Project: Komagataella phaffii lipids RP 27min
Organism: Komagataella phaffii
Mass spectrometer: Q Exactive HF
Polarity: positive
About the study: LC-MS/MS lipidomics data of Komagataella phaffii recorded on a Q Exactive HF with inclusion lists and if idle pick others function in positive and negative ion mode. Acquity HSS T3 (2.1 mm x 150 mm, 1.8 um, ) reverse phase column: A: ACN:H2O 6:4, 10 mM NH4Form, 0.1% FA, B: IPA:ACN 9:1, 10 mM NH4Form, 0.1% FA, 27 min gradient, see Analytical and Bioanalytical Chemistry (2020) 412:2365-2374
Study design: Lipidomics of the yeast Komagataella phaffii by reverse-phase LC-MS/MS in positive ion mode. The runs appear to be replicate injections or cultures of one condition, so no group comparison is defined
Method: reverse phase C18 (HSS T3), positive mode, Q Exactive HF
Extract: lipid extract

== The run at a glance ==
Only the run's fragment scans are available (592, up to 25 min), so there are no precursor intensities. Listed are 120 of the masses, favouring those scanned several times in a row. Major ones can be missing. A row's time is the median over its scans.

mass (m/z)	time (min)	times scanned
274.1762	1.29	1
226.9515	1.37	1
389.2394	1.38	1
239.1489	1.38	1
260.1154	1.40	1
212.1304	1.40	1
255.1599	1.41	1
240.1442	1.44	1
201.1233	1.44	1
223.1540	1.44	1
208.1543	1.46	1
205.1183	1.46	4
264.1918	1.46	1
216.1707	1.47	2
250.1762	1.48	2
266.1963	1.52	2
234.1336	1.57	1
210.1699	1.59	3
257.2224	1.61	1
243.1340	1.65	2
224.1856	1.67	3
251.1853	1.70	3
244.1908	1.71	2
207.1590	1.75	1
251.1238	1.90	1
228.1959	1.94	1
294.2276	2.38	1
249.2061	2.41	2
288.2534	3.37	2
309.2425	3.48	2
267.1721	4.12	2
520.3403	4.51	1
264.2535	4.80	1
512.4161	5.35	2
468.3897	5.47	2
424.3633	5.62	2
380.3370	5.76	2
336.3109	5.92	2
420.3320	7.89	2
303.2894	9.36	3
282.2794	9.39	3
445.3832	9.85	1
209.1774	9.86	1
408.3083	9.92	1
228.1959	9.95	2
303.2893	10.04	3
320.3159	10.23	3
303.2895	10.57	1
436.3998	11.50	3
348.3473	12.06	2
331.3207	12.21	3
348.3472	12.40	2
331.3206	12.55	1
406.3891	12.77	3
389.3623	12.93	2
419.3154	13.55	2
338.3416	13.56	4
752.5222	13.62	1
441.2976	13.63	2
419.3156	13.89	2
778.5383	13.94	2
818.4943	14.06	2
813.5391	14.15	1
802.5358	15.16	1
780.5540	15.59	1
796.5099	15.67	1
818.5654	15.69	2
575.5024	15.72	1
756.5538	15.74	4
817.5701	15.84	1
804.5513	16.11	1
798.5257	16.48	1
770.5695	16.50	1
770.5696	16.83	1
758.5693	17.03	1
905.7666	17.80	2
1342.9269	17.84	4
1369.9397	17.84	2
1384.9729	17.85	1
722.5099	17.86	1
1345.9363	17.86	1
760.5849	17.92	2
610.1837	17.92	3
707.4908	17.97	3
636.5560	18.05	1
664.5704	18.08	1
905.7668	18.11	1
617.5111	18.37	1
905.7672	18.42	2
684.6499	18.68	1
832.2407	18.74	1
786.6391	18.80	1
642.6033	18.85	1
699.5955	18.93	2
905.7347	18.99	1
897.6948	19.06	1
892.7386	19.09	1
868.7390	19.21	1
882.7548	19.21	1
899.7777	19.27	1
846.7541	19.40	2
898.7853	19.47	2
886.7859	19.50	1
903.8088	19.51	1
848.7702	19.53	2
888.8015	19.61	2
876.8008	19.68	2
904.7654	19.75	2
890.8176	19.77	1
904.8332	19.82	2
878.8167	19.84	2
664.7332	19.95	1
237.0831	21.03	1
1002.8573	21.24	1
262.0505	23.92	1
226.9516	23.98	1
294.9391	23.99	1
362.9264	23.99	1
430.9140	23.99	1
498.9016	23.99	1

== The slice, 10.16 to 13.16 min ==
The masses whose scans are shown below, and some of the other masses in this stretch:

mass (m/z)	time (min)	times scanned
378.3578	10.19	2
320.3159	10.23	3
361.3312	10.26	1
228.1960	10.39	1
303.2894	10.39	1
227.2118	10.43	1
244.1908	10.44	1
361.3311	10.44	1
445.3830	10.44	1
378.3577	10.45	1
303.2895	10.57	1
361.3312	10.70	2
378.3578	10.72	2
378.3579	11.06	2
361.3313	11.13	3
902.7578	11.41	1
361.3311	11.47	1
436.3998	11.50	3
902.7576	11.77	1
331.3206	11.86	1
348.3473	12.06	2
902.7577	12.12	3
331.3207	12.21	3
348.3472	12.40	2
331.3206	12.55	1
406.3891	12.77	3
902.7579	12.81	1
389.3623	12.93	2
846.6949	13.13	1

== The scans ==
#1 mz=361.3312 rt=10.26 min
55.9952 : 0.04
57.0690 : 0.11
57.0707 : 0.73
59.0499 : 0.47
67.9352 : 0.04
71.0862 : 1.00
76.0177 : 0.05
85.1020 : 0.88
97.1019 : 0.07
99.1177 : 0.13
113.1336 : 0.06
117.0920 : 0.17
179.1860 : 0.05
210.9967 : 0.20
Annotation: Ion C21H45O4+, likely [M+H]+ of C21H44O4; structure open.
Peak assignments: 57.0707 C4H9+; 59.0499 C3H7O+; 71.0862 C5H11+; 85.1020 C6H13+; 97.1019 C7H13+; 99.1177 C7H15+; 113.1336 C8H17+; 117.0920 C6H13O2+
Chance of each structure for C21H44O4 [M+H]+: 0.35 1-[1-(1-dodecoxypropan-2-yloxy)propan-2-yloxy]propan-2-ol, CCCCCCCCCCCCOCC(C)OCC(C)OCC(C)O; 0.08 2-[2-(2-dodecoxypropoxy)propoxy]propan-1-ol, CCCCCCCCCCCCOC(C)COC(C)COC(C)CO; 0.57 other

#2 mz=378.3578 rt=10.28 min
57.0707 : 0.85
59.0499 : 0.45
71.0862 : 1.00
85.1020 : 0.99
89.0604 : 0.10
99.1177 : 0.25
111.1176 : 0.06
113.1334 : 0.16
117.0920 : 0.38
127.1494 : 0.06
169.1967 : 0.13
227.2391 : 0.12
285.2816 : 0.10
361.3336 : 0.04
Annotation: Ion C21H48NO4+, likely [M+NH4]+ of C21H44O4; structure open. Likely class: Organooxygen compounds.
Peak assignments: 57.0707 C4H9+; 59.0499 C3H7O+; 71.0862 C5H11+; 85.1020 C6H13+; 99.1177 C7H15+; 111.1176 C8H15+; 113.1334 C8H17+; 117.0920 C6H13O2+; 127.1494 C9H19+; 169.1967 C12H25+; 285.2816 C18H37O2+; 361.3336 C21H45O4+ (loss of NH3)
Chance of each structure for C21H44O4 [M+NH4]+: 0.53 1-[1-(1-dodecoxypropan-2-yloxy)propan-2-yloxy]propan-2-ol, CCCCCCCCCCCCOCC(C)OCC(C)OCC(C)O; 0.08 2-[2-(2-dodecoxypropoxy)propoxy]propan-1-ol, CCCCCCCCCCCCOC(C)COC(C)COC(C)CO; 0.39 other

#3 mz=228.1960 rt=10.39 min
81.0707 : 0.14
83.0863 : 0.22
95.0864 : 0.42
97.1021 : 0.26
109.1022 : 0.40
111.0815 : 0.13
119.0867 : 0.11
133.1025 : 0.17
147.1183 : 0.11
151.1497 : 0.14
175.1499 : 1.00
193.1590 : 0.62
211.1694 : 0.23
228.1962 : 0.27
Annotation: The ion is C13H26NO2+. Likely class: Fatty Acyls.
Peak assignments: 81.0707 C6H9+ (loss of C7H17NO2); 83.0863 C6H11+ (loss of C7H15NO2); 95.0864 C7H11+ (loss of C6H15NO2); 97.1021 C7H13+ (loss of C6H13NO2); 109.1022 C8H13+ (loss of C5H13NO2); 111.0815 C7H11O+ (loss of C6H15NO); 119.0867 C9H11+; 133.1025 C10H13+; 147.1183 C11H15+; 151.1497 C11H19+ (loss of C2H7NO2); 175.1499 C13H19+ (loss of 2 H2O + NH3); 228.1962 C13H26NO2+ (precursor)

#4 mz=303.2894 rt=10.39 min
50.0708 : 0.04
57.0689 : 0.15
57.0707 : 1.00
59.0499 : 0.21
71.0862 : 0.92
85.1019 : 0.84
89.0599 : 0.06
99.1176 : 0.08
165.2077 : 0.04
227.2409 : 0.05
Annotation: Ion C18H39O3+, likely [M+H]+ of C18H38O3; structure open.
Peak assignments: 57.0707 C4H9+; 59.0499 C3H7O+; 71.0862 C5H11+; 85.1019 C6H13+; 99.1176 C7H15+
Chance of each structure for C18H38O3 [M+H]+: 0.27 1-(1-dodecoxypropan-2-yloxy)propan-2-ol, CCCCCCCCCCCCOCC(C)OCC(C)O; 0.06 2-(2-dodecoxypropoxy)propan-1-ol, CCCCCCCCCCCCOC(C)COC(C)CO; 0.67 other

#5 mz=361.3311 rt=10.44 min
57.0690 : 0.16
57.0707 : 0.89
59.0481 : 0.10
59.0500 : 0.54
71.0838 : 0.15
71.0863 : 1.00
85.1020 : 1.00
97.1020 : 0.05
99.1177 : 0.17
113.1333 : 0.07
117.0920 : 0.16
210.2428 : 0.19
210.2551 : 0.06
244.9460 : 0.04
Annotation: Ion C21H45O4+, likely [M+H]+ of C21H44O4; structure open.
Peak assignments: 57.0707 C4H9+; 59.0500 C3H7O+; 71.0863 C5H11+; 85.1020 C6H13+; 97.1020 C7H13+; 99.1177 C7H15+; 113.1333 C8H17+; 117.0920 C6H13O2+
Chance of each structure for C21H44O4 [M+H]+: 0.34 1-[1-(1-dodecoxypropan-2-yloxy)propan-2-yloxy]propan-2-ol, CCCCCCCCCCCCOCC(C)OCC(C)OCC(C)O; 0.15 2-[2-(2-dodecoxypropoxy)propoxy]propan-1-ol, CCCCCCCCCCCCOC(C)COC(C)COC(C)CO; 0.03 CC(C)(C)CCCCOCCCOCCCOCCCOC(C)(C)C; 0.48 other

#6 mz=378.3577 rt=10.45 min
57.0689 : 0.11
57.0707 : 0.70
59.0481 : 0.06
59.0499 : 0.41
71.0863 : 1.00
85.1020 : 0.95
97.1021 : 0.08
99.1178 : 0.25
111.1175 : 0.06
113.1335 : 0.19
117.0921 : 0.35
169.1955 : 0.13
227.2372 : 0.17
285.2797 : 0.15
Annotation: The ion is C21H48NO4+. This ion alone may not settle the call.
Peak assignments: 57.0707 C4H9+; 59.0499 C3H7O+; 71.0863 C5H11+; 85.1020 C6H13+; 97.1021 C7H13+; 99.1178 C7H15+; 111.1175 C8H15+; 113.1335 C8H17+; 117.0921 C6H13O2+

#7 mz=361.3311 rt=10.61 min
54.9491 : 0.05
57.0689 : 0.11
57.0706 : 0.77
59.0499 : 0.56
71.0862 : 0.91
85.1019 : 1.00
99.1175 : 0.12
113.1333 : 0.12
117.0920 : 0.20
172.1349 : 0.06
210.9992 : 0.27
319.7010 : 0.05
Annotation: Ion C21H45O4+, likely [M+H]+ of C21H44O4; structure open. Likely class: Organooxygen compounds.
Peak assignments: 57.0706 C4H9+; 59.0499 C3H7O+; 71.0862 C5H11+; 85.1019 C6H13+; 99.1175 C7H15+; 113.1333 C8H17+; 117.0920 C6H13O2+
Chance of each structure for C21H44O4 [M+H]+: 0.33 1-[1-(1-dodecoxypropan-2-yloxy)propan-2-yloxy]propan-2-ol, CCCCCCCCCCCCOCC(C)OCC(C)OCC(C)O; 0.15 2-[2-(2-dodecoxypropoxy)propoxy]propan-1-ol, CCCCCCCCCCCCOC(C)COC(C)COC(C)CO; 0.03 CC(C)(C)CCCCOCCCOCCCOCCCOC(C)(C)C; 0.49 other

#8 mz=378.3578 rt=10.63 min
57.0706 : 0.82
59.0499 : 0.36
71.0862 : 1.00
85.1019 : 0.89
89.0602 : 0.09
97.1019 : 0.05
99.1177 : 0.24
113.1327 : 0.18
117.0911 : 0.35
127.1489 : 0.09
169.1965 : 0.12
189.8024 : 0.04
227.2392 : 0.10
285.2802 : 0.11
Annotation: Ion C21H48NO4+, likely [M+NH4]+ of C21H44O4; structure open. Likely class: Organooxygen compounds.
Peak assignments: 57.0706 C4H9+; 59.0499 C3H7O+; 71.0862 C5H11+; 85.1019 C6H13+; 97.1019 C7H13+; 99.1177 C7H15+; 113.1327 C8H17+; 117.0911 C6H13O2+; 127.1489 C9H19+; 169.1965 C12H25+
Chance of each structure for C21H44O4 [M+NH4]+: 0.53 1-[1-(1-dodecoxypropan-2-yloxy)propan-2-yloxy]propan-2-ol, CCCCCCCCCCCCOCC(C)OCC(C)OCC(C)O; 0.08 2-[2-(2-dodecoxypropoxy)propoxy]propan-1-ol, CCCCCCCCCCCCOC(C)COC(C)COC(C)CO; 0.39 other

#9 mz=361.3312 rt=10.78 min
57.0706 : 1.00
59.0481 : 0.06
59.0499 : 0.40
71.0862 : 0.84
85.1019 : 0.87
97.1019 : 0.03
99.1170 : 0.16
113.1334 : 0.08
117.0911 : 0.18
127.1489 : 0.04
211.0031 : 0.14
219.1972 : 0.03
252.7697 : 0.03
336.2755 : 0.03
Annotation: Ion C21H45O4+, likely [M+H]+ of C21H44O4; structure open. Likely class: Organooxygen compounds.
Peak assignments: 57.0706 C4H9+; 59.0499 C3H7O+; 71.0862 C5H11+; 85.1019 C6H13+; 99.1170 C7H15+; 113.1334 C8H17+; 117.0911 C6H13O2+
Chance of each structure for C21H44O4 [M+H]+: 0.32 1-[1-(1-dodecoxypropan-2-yloxy)propan-2-yloxy]propan-2-ol, CCCCCCCCCCCCOCC(C)OCC(C)OCC(C)O; 0.08 2-[2-(2-dodecoxypropoxy)propoxy]propan-1-ol, CCCCCCCCCCCCOC(C)COC(C)COC(C)CO; 0.60 other

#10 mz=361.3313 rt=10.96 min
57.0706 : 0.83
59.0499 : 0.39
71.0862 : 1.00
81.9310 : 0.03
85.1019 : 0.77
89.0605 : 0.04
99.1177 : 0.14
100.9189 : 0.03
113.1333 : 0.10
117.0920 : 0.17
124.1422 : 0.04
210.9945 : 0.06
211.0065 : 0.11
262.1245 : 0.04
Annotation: Ion C21H45O4+, likely [M+H]+ of C21H44O4; structure open. Likely class: Organooxygen compounds.
Peak assignments: 57.0706 C4H9+; 59.0499 C3H7O+; 71.0862 C5H11+; 85.1019 C6H13+; 99.1177 C7H15+; 113.1333 C8H17+; 117.0920 C6H13O2+
Chance of each structure for C21H44O4 [M+H]+: 0.32 1-[1-(1-dodecoxypropan-2-yloxy)propan-2-yloxy]propan-2-ol, CCCCCCCCCCCCOCC(C)OCC(C)OCC(C)O; 0.08 2-[2-(2-dodecoxypropoxy)propoxy]propan-1-ol, CCCCCCCCCCCCOC(C)COC(C)COC(C)CO; 0.60 other

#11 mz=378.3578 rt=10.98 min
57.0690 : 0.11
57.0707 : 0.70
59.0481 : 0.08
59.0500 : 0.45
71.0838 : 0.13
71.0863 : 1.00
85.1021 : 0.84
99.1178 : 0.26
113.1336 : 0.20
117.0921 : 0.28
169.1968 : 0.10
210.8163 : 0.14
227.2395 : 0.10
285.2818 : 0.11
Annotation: The ion is C21H48NO4+. This ion alone may not settle the call.
Peak assignments: 57.0707 C4H9+; 59.0500 C3H7O+; 71.0863 C5H11+; 85.1021 C6H13+; 99.1178 C7H15+; 113.1336 C8H17+; 117.0921 C6H13O2+; 169.1968 C12H25+; 285.2818 C18H37O2+

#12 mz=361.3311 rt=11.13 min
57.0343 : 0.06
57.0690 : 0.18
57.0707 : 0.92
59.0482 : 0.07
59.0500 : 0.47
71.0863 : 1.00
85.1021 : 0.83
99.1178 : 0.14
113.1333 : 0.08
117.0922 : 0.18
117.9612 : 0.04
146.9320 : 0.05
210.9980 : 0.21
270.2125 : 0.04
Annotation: Ion formula probably C21H45O4+.
Peak assignments: 57.0343 C3H5O+; 57.0707 C4H9+; 59.0500 C3H7O+; 71.0863 C5H11+; 85.1021 C6H13+; 99.1178 C7H15+; 113.1333 C8H17+; 117.0922 C6H13O2+
Chance of each structure for C21H44O4 [M+H]+: 0.08 2-[2-(2-dodecoxypropoxy)propoxy]propan-1-ol, CCCCCCCCCCCCOC(C)COC(C)COC(C)CO; 0.06 4-(5,9,13-trimethyltetradecoxy)butane-1,2,3-triol, CC(C)CCCC(C)CCCC(C)CCCCOCC(O)C(O)CO; 0.86 other

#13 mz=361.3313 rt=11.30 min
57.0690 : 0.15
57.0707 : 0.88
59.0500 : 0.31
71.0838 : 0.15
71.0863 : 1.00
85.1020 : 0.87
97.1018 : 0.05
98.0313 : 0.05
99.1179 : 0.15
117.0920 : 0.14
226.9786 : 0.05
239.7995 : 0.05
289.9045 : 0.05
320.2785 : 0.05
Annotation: Ion C21H45O4+, likely [M+H]+ of C21H44O4; structure open.
Peak assignments: 57.0707 C4H9+; 59.0500 C3H7O+; 71.0863 C5H11+; 85.1020 C6H13+; 97.1018 C7H13+; 99.1179 C7H15+; 117.0920 C6H13O2+
Chance of each structure for C21H44O4 [M+H]+: 0.26 1-[1-(1-dodecoxypropan-2-yloxy)propan-2-yloxy]propan-2-ol, CCCCCCCCCCCCOCC(C)OCC(C)OCC(C)O; 0.15 2-[2-(2-dodecoxypropoxy)propoxy]propan-1-ol, CCCCCCCCCCCCOC(C)COC(C)COC(C)CO; 0.03 CC(C)(C)CCCCOCCCOCCCOCCCOC(C)(C)C; 0.56 other

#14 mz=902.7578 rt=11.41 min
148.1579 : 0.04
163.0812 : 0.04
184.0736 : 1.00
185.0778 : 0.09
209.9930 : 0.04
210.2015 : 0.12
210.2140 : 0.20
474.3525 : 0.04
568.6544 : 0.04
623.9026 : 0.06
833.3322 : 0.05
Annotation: PC 44:0, C52H104NO8P, [M+H]+; phosphatidylcholine by its class-specific fragments.

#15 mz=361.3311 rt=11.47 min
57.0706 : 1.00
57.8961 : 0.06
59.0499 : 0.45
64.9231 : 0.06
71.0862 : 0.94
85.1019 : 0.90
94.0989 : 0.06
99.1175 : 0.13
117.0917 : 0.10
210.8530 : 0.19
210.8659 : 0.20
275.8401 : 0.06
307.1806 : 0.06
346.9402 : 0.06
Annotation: Ion C21H45O4+, likely [M+H]+ of C21H44O4; structure open.
Peak assignments: 57.0706 C4H9+; 59.0499 C3H7O+; 71.0862 C5H11+; 85.1019 C6H13+; 99.1175 C7H15+; 117.0917 C6H13O2+
Chance of each structure for C21H44O4 [M+H]+: 0.32 1-[1-(1-dodecoxypropan-2-yloxy)propan-2-yloxy]propan-2-ol, CCCCCCCCCCCCOCC(C)OCC(C)OCC(C)O; 0.08 2-[2-(2-dodecoxypropoxy)propoxy]propan-1-ol, CCCCCCCCCCCCOC(C)COC(C)COC(C)CO; 0.60 other

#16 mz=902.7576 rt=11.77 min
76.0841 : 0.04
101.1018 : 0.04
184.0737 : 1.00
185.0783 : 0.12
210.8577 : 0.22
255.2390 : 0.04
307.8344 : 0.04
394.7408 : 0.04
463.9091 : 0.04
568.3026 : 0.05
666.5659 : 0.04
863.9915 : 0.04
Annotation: Level 3: PC 44:0 | C52H104NO8P | [M+H]+. Sum composition; the individual chains are not resolved.

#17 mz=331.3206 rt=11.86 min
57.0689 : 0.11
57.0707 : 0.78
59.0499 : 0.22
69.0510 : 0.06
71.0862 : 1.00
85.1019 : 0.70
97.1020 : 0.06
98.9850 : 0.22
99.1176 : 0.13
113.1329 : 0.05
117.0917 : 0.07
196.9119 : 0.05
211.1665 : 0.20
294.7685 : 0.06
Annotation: Ion C20H43O3+, likely [M+H]+ of C20H42O3; structure open.
Peak assignments: 57.0707 C4H9+; 59.0499 C3H7O+; 71.0862 C5H11+; 85.1019 C6H13+; 97.1020 C7H13+; 99.1176 C7H15+; 113.1329 C8H17+; 117.0917 C6H13O2+

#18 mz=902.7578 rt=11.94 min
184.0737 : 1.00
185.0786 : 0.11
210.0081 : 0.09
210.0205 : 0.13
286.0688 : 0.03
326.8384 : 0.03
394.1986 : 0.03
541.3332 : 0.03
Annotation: PC 44:0, C52H104NO8P, [M+H]+; phosphatidylcholine by its class-specific fragments. Only the total of carbons and double bonds is known.

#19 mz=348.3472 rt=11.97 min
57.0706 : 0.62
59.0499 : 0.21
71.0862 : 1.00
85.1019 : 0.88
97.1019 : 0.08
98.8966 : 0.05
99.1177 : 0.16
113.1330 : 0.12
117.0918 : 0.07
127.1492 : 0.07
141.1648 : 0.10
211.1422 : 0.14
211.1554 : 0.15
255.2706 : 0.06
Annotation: Ion C20H46NO3+, likely [M+NH4]+ of C20H42O3; structure open.
Peak assignments: 57.0706 C4H9+; 59.0499 C3H7O+; 71.0862 C5H11+; 85.1019 C6H13+; 97.1019 C7H13+; 99.1177 C7H15+; 113.1330 C8H17+; 117.0918 C6H13O2+; 127.1492 C9H19+; 141.1648 C10H21+; 255.2706 C17H35O+

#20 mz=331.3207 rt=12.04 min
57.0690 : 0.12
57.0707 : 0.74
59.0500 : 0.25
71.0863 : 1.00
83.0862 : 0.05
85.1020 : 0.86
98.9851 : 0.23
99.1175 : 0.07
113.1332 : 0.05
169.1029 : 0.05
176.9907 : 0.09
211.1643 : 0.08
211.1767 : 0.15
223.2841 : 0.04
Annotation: Ion C20H43O3+, likely [M+H]+ of C20H42O3; structure open.
Peak assignments: 57.0707 C4H9+; 59.0500 C3H7O+; 71.0863 C5H11+; 83.0862 C6H11+; 85.1020 C6H13+; 99.1175 C7H15+; 113.1332 C8H17+

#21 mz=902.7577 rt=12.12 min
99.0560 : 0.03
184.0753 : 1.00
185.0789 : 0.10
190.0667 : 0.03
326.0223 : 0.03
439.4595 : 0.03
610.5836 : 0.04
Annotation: phosphatidylcholine; PC 44:0; C52H104NO8P; [M+H]+.
Peak assignments: 184.0753 C5H15NO4P+

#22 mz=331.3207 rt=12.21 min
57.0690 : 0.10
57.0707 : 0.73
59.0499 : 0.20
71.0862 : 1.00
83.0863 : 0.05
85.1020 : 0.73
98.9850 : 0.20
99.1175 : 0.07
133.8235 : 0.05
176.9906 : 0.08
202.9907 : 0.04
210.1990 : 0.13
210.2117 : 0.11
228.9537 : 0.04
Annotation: Ion C20H43O3+, likely [M+H]+ of C20H42O3; structure open.
Peak assignments: 57.0707 C4H9+; 59.0499 C3H7O+; 71.0862 C5H11+; 83.0863 C6H11+; 85.1020 C6H13+; 99.1175 C7H15+

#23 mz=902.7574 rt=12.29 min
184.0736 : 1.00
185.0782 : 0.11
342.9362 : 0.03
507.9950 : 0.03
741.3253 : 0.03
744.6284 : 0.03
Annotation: Level 3: PC 44:0 | C52H104NO8P | [M+H]+. Sum composition; the individual chains are not resolved.

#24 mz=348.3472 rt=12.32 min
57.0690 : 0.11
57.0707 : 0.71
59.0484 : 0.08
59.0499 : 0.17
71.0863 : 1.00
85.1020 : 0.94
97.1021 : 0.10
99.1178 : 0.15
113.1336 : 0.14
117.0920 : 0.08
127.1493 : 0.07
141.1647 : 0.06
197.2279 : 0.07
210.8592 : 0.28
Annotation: Ion C20H46NO3+, likely [M+NH4]+ of C20H42O3; structure open.
Peak assignments: 57.0707 C4H9+; 59.0499 C3H7O+; 71.0863 C5H11+; 85.1020 C6H13+; 97.1021 C7H13+; 99.1178 C7H15+; 113.1336 C8H17+; 117.0920 C6H13O2+; 127.1493 C9H19+; 141.1647 C10H21+

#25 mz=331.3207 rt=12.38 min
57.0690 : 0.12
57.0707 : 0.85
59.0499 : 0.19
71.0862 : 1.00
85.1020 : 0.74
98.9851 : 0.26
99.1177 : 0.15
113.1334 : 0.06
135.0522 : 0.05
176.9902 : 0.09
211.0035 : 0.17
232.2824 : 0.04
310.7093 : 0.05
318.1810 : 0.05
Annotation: Ion C20H43O3+, likely [M+H]+ of C20H42O3; structure open.
Peak assignments: 57.0707 C4H9+; 59.0499 C3H7O+; 71.0862 C5H11+; 85.1020 C6H13+; 99.1177 C7H15+; 113.1334 C8H17+

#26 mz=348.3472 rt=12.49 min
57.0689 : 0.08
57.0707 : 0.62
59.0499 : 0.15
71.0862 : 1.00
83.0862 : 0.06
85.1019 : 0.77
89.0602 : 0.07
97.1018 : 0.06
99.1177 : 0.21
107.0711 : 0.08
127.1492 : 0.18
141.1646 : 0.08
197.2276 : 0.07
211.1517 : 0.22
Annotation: Ion C20H46NO3+, likely [M+NH4]+ of C20H42O3; structure open.
Peak assignments: 57.0707 C4H9+; 59.0499 C3H7O+; 71.0862 C5H11+; 83.0862 C6H11+; 85.1019 C6H13+; 97.1018 C7H13+; 99.1177 C7H15+; 107.0711 C4H11O3+; 127.1492 C9H19+; 141.1646 C10H21+

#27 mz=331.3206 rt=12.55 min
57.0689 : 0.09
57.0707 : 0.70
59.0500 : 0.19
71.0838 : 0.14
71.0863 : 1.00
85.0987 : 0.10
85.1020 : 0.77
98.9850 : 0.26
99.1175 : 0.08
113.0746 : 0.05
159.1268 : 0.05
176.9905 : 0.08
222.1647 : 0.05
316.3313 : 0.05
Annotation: Ion formula probably C20H43O3+.
Peak assignments: 57.0707 C4H9+; 59.0500 C3H7O+; 71.0863 C5H11+; 85.1020 C6H13+; 99.1175 C7H15+

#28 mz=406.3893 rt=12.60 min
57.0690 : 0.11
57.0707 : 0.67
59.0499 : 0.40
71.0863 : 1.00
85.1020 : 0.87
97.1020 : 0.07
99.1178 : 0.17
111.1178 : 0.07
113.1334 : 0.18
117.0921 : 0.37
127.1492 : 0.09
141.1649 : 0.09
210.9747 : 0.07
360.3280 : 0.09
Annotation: Ion C23H52NO4+, likely [M+NH4]+ of C23H48O4; structure open.
Peak assignments: 57.0707 C4H9+; 59.0499 C3H7O+; 71.0863 C5H11+; 85.1020 C6H13+; 97.1020 C7H13+; 99.1178 C7H15+; 111.1178 C8H15+; 113.1334 C8H17+; 117.0921 C6H13O2+; 127.1492 C9H19+; 141.1649 C10H21+
Chance of each structure for C23H48O4 [M+NH4]+: 0.48 CCCCCCCCCCCCCCOCC(C)OCC(C)OCC(C)O; 0.04 2-[2-(2-tetradecoxypropoxy)propoxy]propan-1-ol, CCCCCCCCCCCCCCOC(C)COC(C)COC(C)CO; 0.48 other

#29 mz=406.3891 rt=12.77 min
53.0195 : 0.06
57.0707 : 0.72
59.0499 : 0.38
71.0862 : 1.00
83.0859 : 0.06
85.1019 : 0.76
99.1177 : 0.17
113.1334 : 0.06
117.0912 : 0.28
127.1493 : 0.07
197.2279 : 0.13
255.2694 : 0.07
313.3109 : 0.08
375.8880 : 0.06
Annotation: Ion C23H52NO4+, likely [M+NH4]+ of C23H48O4; structure open.
Peak assignments: 57.0707 C4H9+; 59.0499 C3H7O+; 71.0862 C5H11+; 83.0859 C6H11+; 85.1019 C6H13+; 99.1177 C7H15+; 113.1334 C8H17+; 117.0912 C6H13O2+; 127.1493 C9H19+; 197.2279 C14H29+
Chance of each structure for C23H48O4 [M+NH4]+: 0.48 CCCCCCCCCCCCCCOCC(C)OCC(C)OCC(C)O; 0.04 2-[2-(2-tetradecoxypropoxy)propoxy]propan-1-ol, CCCCCCCCCCCCCCOC(C)COC(C)COC(C)CO; 0.48 other

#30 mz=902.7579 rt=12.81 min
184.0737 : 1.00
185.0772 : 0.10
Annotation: [M+H]+ of PC 44:0, C52H104NO8P (rule-based lipid annotation). Only the total of carbons and double bonds is known.

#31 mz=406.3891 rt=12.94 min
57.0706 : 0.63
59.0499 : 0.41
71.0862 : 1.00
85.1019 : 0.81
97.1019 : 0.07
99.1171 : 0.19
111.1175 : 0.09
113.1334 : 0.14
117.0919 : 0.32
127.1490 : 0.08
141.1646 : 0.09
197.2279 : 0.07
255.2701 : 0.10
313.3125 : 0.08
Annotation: Ion C23H52NO4+, likely [M+NH4]+ of C23H48O4; structure open.
Peak assignments: 57.0706 C4H9+; 59.0499 C3H7O+; 71.0862 C5H11+; 85.1019 C6H13+; 97.1019 C7H13+; 99.1171 C7H15+; 111.1175 C8H15+; 113.1334 C8H17+; 117.0919 C6H13O2+; 127.1490 C9H19+; 141.1646 C10H21+; 197.2279 C14H29+; 313.3125 C20H41O2+
Chance of each structure for C23H48O4 [M+NH4]+: 0.48 CCCCCCCCCCCCCCOCC(C)OCC(C)OCC(C)O; 0.04 2-[2-(2-tetradecoxypropoxy)propoxy]propan-1-ol, CCCCCCCCCCCCCCOC(C)COC(C)COC(C)CO; 0.48 other

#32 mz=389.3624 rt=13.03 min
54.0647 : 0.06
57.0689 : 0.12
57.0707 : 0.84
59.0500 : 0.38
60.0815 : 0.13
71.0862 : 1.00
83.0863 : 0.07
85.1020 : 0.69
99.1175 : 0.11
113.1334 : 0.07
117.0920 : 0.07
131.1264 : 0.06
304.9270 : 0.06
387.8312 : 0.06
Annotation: The ion is C23H49O4+.
Peak assignments: 57.0707 C4H9+; 59.0500 C3H7O+; 71.0862 C5H11+; 83.0863 C6H11+; 85.1020 C6H13+; 99.1175 C7H15+; 113.1334 C8H17+; 117.0920 C6H13O2+
Chance of each structure for C23H48O4 [M+H]+: 0.13 CCCCCCCCCCCCCCOCC(C)OCC(C)OCC(C)O; 0.11 2-[2-(2-tetradecoxypropoxy)propoxy]propan-1-ol, CCCCCCCCCCCCCCOC(C)COC(C)COC(C)CO; 0.03 2-[2-(2-tetradecan-4-yloxypropoxy)propoxy]propan-1-ol, CCCCCCCCCCC(CCC)OC(C)COC(C)COC(C)CO; 0.03 1-[2-(2-tetradecoxypropoxy)propoxy]propan-1-ol, CCCCCCCCCCCCCCOC(C)COC(C)COC(O)CC; 0.70 other

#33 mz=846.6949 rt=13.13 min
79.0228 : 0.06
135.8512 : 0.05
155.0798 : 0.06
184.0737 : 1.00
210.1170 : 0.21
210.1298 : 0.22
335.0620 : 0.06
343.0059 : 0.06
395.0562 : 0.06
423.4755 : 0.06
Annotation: PC 40:0, C48H96NO8P, [M+H]+; phosphatidylcholine by its class-specific fragments. Only the total of carbons and double bonds is known.
Peak assignments: 210.1298 C15H16N+

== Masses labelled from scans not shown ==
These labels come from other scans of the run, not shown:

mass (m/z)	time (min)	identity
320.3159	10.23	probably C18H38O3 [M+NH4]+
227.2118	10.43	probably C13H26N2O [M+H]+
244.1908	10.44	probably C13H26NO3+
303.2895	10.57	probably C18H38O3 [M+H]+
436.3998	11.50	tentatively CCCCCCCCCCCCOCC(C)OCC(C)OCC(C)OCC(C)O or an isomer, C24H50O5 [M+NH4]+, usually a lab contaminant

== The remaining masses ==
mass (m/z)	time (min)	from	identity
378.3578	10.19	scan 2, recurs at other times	probably C21H44O4 [M+NH4]+ (perhaps background, or a peak's tail)
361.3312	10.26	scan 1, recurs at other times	probably C21H44O4 [M+H]+ (perhaps background, or a peak's tail)
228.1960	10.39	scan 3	C13H26NO2+
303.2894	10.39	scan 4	probably C18H38O3 [M+H]+
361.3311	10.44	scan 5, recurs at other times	probably C21H44O4 [M+H]+ (perhaps background, or a peak's tail)
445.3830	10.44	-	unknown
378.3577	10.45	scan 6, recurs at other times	probably C21H48NO4+ (perhaps background, or a peak's tail)
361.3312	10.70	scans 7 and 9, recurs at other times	probably C21H44O4 [M+H]+ (perhaps background, or a peak's tail)
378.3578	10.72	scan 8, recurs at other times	probably C21H44O4 [M+NH4]+ (perhaps background, or a peak's tail)
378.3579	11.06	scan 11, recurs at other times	probably C21H48NO4+ (perhaps background, or a peak's tail)
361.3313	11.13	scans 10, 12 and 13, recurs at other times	probably C21H44O4 [M+H]+ (perhaps background, or a peak's tail)
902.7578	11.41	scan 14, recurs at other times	PC 44:0, C52H104NO8P [M+H]+ (perhaps background, or a peak's tail)
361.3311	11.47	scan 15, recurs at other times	probably C21H44O4 [M+H]+ (perhaps background, or a peak's tail)
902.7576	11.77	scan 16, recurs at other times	PC 44:0, C52H104NO8P [M+H]+ (perhaps background, or a peak's tail)
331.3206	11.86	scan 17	probably C20H42O3 [M+H]+
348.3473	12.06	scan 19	probably C20H42O3 [M+NH4]+
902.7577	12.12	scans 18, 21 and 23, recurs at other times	PC 44:0, C52H104NO8P [M+H]+ (perhaps background, or a peak's tail)
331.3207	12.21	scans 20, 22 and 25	probably C20H42O3 [M+H]+
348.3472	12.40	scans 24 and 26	probably C20H42O3 [M+NH4]+
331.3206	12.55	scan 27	tentatively C20H43O3+
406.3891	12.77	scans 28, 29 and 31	probably C23H48O4 [M+NH4]+
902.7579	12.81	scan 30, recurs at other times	PC 44:0, C52H104NO8P [M+H]+ (perhaps background, or a peak's tail)
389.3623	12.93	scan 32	C23H49O4+
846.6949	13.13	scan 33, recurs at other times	PC 40:0, C48H96NO8P [M+H]+ (perhaps background, or a peak's tail)